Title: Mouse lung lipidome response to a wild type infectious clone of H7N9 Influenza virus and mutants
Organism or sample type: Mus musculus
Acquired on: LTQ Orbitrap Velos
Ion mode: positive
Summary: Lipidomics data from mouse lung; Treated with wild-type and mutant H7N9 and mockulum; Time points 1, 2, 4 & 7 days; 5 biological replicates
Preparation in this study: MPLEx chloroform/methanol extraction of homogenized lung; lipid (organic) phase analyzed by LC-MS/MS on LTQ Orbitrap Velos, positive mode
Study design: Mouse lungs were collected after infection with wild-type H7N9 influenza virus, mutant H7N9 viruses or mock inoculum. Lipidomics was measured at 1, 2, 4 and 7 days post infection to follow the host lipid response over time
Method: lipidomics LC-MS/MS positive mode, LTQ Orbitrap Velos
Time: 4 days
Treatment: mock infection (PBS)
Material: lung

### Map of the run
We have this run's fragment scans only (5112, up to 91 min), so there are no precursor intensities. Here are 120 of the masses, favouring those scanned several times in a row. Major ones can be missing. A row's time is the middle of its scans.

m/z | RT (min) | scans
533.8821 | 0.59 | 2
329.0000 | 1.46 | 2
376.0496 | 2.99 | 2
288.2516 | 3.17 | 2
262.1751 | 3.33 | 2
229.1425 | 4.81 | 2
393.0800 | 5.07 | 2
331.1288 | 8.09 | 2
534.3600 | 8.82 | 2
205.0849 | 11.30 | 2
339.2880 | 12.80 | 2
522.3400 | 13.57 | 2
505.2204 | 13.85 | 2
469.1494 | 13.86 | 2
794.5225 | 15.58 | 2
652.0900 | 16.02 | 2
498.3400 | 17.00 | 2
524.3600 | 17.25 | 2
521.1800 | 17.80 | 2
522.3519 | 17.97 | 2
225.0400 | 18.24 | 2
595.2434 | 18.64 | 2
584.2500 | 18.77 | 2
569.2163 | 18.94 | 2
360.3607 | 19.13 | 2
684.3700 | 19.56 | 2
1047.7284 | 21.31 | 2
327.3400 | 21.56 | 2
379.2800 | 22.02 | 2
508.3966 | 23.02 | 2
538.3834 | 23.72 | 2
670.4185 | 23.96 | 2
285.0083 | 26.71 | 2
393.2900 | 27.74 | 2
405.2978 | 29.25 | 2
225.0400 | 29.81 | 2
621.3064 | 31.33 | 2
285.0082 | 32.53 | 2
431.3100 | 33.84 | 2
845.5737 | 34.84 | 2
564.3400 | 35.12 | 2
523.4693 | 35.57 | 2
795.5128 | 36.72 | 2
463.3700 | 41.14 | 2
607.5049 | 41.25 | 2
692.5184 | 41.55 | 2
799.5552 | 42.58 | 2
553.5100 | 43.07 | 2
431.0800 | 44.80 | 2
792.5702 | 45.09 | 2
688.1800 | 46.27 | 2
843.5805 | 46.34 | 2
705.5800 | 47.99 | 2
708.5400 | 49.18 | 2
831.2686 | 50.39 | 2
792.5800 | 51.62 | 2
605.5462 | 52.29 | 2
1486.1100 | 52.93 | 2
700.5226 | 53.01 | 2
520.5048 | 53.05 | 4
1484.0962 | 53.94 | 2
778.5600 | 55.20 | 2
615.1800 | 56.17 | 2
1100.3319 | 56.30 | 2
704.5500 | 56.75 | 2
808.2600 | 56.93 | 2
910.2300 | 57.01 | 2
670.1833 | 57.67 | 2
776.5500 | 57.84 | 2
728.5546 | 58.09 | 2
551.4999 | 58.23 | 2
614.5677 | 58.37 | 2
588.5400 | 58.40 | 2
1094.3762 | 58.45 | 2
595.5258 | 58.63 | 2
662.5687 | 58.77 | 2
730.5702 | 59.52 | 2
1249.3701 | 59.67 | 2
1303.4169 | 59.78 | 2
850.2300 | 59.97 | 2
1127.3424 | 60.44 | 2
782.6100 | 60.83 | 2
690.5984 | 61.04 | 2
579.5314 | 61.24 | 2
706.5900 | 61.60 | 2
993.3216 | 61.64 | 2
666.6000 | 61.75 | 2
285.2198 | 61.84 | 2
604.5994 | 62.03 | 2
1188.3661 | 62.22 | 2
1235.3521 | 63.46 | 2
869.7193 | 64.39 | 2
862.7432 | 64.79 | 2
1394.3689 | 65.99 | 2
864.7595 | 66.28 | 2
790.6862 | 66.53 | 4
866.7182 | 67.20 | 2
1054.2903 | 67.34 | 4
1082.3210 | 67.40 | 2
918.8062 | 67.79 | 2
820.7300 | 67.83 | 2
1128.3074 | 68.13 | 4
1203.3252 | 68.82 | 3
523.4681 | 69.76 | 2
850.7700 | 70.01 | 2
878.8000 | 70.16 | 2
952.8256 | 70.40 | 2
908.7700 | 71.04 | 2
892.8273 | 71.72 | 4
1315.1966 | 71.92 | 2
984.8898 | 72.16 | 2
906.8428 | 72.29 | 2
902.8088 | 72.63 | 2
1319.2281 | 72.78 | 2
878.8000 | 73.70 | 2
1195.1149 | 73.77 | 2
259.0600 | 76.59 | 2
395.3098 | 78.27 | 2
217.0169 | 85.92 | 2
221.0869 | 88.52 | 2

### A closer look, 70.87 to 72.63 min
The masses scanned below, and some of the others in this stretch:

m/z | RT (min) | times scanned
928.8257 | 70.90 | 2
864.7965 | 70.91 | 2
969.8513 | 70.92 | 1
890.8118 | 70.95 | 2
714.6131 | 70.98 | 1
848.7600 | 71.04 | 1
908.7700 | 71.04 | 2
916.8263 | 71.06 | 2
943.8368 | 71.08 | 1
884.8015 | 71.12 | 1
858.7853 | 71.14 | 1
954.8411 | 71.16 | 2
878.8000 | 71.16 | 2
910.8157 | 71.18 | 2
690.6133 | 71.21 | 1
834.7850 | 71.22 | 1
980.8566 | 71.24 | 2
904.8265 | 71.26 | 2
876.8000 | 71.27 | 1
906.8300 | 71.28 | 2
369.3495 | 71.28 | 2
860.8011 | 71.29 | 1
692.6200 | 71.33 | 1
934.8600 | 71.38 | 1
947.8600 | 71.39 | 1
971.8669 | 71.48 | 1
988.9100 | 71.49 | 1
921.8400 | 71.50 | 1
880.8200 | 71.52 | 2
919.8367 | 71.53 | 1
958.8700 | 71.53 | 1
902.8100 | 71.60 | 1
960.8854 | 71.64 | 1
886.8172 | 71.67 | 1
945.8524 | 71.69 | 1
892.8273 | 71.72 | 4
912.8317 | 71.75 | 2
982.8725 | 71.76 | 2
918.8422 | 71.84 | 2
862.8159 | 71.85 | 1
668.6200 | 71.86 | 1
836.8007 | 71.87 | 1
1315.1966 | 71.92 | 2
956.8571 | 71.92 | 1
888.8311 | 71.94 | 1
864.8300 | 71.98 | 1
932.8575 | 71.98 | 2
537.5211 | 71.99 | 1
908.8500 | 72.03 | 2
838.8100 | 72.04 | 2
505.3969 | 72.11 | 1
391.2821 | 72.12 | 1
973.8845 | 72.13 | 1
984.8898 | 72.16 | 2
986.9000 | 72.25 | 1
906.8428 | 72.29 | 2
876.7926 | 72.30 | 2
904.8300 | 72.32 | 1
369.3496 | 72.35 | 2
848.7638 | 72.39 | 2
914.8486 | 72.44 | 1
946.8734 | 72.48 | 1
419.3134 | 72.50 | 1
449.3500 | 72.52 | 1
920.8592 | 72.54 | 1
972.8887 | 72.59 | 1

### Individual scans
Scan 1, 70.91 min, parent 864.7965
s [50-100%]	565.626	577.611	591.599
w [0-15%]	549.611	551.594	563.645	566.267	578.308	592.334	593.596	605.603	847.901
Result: Ion formula C54H106NO6+; adduct and structure open. A better scan would help confirm this.
Peak formulas, by exact mass:
- 565.626 C39H81O+
- 563.645 C40H83+

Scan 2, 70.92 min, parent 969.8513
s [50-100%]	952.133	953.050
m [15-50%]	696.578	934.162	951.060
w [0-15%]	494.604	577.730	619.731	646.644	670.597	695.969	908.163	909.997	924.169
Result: Best ion formula, uncertain: C61H113N2O6+. Another ion of the same compound would help confirm this.

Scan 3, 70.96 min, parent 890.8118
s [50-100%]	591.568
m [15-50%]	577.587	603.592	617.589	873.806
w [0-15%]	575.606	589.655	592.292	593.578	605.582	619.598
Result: Best ion formula, uncertain: C56H108NO6+. A better scan would help confirm this.
Peak formulas, by exact mass:
- 619.598 C41H79O3+
- 605.582 C40H77O3+
- 591.568 C39H75O3+
- 577.587 C39H77O2+

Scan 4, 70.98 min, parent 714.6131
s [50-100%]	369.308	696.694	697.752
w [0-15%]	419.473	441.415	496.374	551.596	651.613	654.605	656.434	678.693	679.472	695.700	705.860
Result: Best ion formula, uncertain: C49H80NO2+. A better scan would help confirm this.

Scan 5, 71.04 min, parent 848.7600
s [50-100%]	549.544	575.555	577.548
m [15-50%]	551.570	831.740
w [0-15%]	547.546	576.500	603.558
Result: Best ion formula, uncertain: C53H102NO6+.

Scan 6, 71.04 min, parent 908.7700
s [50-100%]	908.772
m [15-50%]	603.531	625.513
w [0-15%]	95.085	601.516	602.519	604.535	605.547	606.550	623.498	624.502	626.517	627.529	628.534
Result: Best ion formula, uncertain: C57H104NaO6+.

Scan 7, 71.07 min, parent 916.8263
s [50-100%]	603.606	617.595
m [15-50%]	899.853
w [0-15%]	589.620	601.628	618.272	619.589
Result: Ion formula C58H110NO6+; adduct and structure open. A better scan would help confirm this.

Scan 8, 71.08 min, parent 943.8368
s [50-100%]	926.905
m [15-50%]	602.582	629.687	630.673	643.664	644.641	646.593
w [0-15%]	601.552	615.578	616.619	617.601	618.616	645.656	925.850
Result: Best ion formula, uncertain: C59H111N2O6+. Another ion of the same compound would help confirm this.

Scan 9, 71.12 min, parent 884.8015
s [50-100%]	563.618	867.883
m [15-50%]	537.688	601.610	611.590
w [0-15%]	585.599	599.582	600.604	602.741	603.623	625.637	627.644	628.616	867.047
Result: Best ion formula, uncertain: C57H106NO5+. A better scan would help confirm this.

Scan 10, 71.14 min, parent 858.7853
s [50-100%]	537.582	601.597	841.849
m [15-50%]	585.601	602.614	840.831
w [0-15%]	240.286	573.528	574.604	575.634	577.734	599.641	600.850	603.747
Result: Best ion formula, uncertain: C55H104NO5+. A better scan would help confirm this.

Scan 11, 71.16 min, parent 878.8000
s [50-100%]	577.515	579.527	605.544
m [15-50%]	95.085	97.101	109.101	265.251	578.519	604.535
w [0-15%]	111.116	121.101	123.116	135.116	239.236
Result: Best ion formula, uncertain: C55H106NO6+. What was isolated is the M+2 isotope of that ion.

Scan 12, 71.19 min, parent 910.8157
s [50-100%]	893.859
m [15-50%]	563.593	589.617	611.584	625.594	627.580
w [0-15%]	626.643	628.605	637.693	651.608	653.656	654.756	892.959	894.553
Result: Best ion formula, uncertain: C59H108NO5+. A better scan would help confirm this.

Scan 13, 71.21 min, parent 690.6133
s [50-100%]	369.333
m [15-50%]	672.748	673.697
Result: Best ion formula, uncertain: C47H80NO2+. A better scan would help confirm this. Some main peaks are unassigned, so the spectrum may be mixed.

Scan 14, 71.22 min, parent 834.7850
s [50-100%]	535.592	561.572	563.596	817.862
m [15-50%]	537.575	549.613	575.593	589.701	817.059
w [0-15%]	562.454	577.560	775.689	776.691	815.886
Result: Best ion formula, uncertain: C53H104NO5+. A better scan would help confirm this.

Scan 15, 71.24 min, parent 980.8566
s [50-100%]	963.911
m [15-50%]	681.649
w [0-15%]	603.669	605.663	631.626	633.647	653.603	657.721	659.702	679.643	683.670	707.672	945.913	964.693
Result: Best ion formula, uncertain: C63H114NO6+. Some main peaks are unassigned, so the spectrum may be mixed.

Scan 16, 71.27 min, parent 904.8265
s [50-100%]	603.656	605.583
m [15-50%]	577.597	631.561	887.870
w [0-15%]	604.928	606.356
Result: C57H110NO6+; most likely C57H106O6 as [M+NH4]+. No structure assigned. A better scan would help confirm this.
Peak formulas, by exact mass:
- 631.561 C41H75O4+
- 605.583 C40H77O3+

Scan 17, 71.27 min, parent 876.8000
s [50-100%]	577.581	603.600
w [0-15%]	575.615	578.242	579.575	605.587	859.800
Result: Best ion formula, uncertain: C55H106NO6+. A better scan would help confirm this.

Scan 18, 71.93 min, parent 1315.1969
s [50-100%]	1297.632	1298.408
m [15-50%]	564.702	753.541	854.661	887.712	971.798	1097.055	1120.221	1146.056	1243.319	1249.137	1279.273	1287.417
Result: Best ion formula, uncertain: C90H156NO4+. Another ion of the same compound would help confirm this.

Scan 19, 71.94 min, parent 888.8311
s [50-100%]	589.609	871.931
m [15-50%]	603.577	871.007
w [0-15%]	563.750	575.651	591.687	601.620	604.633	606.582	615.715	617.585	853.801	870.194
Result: Best ion formula, uncertain: C57H110NO5+. A better scan would help confirm this.

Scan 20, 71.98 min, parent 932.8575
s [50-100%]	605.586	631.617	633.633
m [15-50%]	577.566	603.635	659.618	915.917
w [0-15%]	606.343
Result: Best ion formula, uncertain: C59H114NO6+.

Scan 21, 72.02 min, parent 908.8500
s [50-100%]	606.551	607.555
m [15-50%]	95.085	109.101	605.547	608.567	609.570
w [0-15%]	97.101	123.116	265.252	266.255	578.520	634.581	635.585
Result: Best ion formula, uncertain: C57H112NO6+. What was isolated is the M+2 isotope of that ion.

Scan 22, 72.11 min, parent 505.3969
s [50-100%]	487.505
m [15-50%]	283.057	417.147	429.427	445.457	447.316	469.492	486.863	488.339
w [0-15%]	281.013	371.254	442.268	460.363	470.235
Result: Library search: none. Formula: undetermined.

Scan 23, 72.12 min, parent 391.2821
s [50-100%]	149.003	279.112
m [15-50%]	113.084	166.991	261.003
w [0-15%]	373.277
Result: Best ion formula, uncertain: C24H39O4+. A better scan would help confirm this. Some main peaks are unassigned, so the spectrum may be mixed.

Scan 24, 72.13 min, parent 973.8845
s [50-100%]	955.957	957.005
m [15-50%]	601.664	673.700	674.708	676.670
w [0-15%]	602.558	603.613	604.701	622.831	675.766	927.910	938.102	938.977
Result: Best ion formula, uncertain: C61H117N2O6+. Another ion of the same compound would help confirm this.

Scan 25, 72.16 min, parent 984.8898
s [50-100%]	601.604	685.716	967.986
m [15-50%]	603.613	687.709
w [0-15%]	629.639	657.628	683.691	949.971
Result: Best ion formula, uncertain: C63H118NO6+.

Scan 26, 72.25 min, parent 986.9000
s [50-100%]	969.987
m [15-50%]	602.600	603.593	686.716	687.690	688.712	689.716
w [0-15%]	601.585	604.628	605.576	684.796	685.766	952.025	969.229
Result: Ion formula C63H118NO6+; adduct and structure open. What was isolated is the M+2 isotope of that ion.

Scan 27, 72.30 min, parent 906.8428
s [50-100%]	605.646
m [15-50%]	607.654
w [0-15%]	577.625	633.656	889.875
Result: Ion formula C57H112NO6+; adduct and structure open. A better scan would help confirm this.
Peak formulas, by exact mass:
- 577.625 C40H81O+

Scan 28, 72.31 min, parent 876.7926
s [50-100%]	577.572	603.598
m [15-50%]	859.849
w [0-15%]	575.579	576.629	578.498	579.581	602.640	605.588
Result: Ion formula C55H106NO6+; adduct and structure open. A better scan would help confirm this.

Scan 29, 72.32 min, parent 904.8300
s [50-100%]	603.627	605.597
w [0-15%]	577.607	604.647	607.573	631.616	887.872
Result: Ion formula C57H110NO6+; adduct and structure open. A better scan would help confirm this.

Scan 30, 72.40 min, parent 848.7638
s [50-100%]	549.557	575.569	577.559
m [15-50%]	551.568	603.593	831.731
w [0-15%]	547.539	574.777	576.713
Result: Best ion formula, uncertain: C53H102NO6+.

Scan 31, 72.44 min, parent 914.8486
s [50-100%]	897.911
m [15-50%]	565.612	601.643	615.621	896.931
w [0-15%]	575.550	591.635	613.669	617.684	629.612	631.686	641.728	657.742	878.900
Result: Best ion formula, uncertain: C59H112NO5+. A better scan would help confirm this.

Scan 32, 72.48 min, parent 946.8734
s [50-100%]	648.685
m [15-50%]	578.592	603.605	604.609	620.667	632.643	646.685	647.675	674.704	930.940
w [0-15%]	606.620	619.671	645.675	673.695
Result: Best ion formula, uncertain: C60H116NO6+.

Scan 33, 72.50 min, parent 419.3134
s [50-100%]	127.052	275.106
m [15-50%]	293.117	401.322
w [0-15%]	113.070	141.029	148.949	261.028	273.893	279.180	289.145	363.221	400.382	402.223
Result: Ion formula C26H43O4+; adduct and structure open. A better scan would help confirm this. Some main peaks are unassigned, so the spectrum may be mixed.

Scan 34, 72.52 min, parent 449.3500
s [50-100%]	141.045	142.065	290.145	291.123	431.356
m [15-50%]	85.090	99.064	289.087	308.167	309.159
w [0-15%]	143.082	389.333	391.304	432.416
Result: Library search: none. Formula: undetermined. Low-mass fragments fit 142.065 C10H8N+, 141.045 C9H5N2+.

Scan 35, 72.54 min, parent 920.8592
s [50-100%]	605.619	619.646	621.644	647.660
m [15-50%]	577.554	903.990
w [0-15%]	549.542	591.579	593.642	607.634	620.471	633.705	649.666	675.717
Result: Best ion formula, uncertain: C58H114NO6+.

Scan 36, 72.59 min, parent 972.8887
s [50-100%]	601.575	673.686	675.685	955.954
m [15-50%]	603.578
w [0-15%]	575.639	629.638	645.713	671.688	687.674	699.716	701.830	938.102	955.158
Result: Best ion formula, uncertain: C62H118NO6+. A better scan would help confirm this.
Peak formulas, by exact mass:
- 673.686 C46H89O2+
- 601.575 C37H77O5+

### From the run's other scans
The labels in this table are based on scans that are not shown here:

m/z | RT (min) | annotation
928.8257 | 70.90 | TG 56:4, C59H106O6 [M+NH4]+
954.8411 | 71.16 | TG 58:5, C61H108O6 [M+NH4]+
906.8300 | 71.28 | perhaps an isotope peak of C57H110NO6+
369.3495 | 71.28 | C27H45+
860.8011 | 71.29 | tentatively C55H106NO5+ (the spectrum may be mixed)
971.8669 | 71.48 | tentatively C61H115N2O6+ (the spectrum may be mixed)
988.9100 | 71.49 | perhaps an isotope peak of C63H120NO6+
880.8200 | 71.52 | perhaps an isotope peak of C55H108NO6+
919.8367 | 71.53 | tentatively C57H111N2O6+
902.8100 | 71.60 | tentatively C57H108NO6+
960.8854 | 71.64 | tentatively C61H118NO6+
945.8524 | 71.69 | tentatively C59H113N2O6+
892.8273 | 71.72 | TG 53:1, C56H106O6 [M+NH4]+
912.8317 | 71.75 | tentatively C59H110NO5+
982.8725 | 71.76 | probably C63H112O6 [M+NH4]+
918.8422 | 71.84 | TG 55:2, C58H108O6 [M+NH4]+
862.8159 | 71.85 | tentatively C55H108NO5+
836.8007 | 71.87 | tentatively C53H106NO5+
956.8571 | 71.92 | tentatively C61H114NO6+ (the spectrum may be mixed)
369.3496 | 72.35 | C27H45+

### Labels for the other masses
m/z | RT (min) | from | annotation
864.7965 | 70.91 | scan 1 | probably C54H106NO6+
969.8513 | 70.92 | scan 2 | tentatively C61H113N2O6+
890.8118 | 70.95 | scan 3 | tentatively C56H108NO6+
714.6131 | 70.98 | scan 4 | tentatively C49H80NO2+
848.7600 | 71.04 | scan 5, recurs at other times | tentatively C53H102NO6+ (perhaps background, or a peak's tail)
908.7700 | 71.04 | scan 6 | perhaps an isotope peak of C57H104NaO6+
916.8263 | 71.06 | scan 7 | probably C58H110NO6+
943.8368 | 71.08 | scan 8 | tentatively C59H111N2O6+
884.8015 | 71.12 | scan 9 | tentatively C57H106NO5+
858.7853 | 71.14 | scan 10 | tentatively C55H104NO5+
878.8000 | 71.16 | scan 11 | perhaps an isotope peak of C55H106NO6+
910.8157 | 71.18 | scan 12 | tentatively C59H108NO5+
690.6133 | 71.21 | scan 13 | tentatively C47H80NO2+ (the spectrum may be mixed)
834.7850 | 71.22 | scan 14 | tentatively C53H104NO5+
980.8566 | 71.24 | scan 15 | tentatively C63H114NO6+ (the spectrum may be mixed)
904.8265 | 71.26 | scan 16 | probably C57H106O6 [M+NH4]+
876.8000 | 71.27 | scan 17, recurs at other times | tentatively C55H106NO6+ (perhaps background, or a peak's tail)
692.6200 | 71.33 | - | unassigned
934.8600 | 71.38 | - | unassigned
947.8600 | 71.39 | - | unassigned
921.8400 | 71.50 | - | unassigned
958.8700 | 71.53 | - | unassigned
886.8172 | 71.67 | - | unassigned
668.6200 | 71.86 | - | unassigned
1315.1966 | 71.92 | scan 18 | tentatively C90H156NO4+
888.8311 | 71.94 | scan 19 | tentatively C57H110NO5+
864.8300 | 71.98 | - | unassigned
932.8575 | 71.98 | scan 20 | tentatively C59H114NO6+
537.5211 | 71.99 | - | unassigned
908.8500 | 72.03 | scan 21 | perhaps an isotope peak of C57H112NO6+
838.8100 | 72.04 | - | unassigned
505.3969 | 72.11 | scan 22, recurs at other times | unassigned (perhaps background, or a peak's tail)
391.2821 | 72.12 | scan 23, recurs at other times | tentatively C24H39O4+ (the spectrum may be mixed) (perhaps background, or a peak's tail)
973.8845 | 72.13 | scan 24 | tentatively C61H117N2O6+
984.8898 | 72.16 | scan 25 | tentatively C63H118NO6+
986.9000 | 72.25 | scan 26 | perhaps an isotope peak of C63H118NO6+
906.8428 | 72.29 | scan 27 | probably C57H112NO6+
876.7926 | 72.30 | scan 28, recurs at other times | probably C55H106NO6+ (perhaps background, or a peak's tail)
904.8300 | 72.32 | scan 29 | probably C57H110NO6+
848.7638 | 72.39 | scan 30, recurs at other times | tentatively C53H102NO6+ (perhaps background, or a peak's tail)
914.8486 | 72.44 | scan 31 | tentatively C59H112NO5+
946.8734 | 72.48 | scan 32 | tentatively C60H116NO6+
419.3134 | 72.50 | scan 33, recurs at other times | probably C26H43O4+ (the spectrum may be mixed) (perhaps background, or a peak's tail)
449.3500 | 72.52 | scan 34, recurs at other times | unassigned (perhaps background, or a peak's tail)
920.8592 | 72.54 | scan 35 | tentatively C58H114NO6+
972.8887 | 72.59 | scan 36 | tentatively C62H118NO6+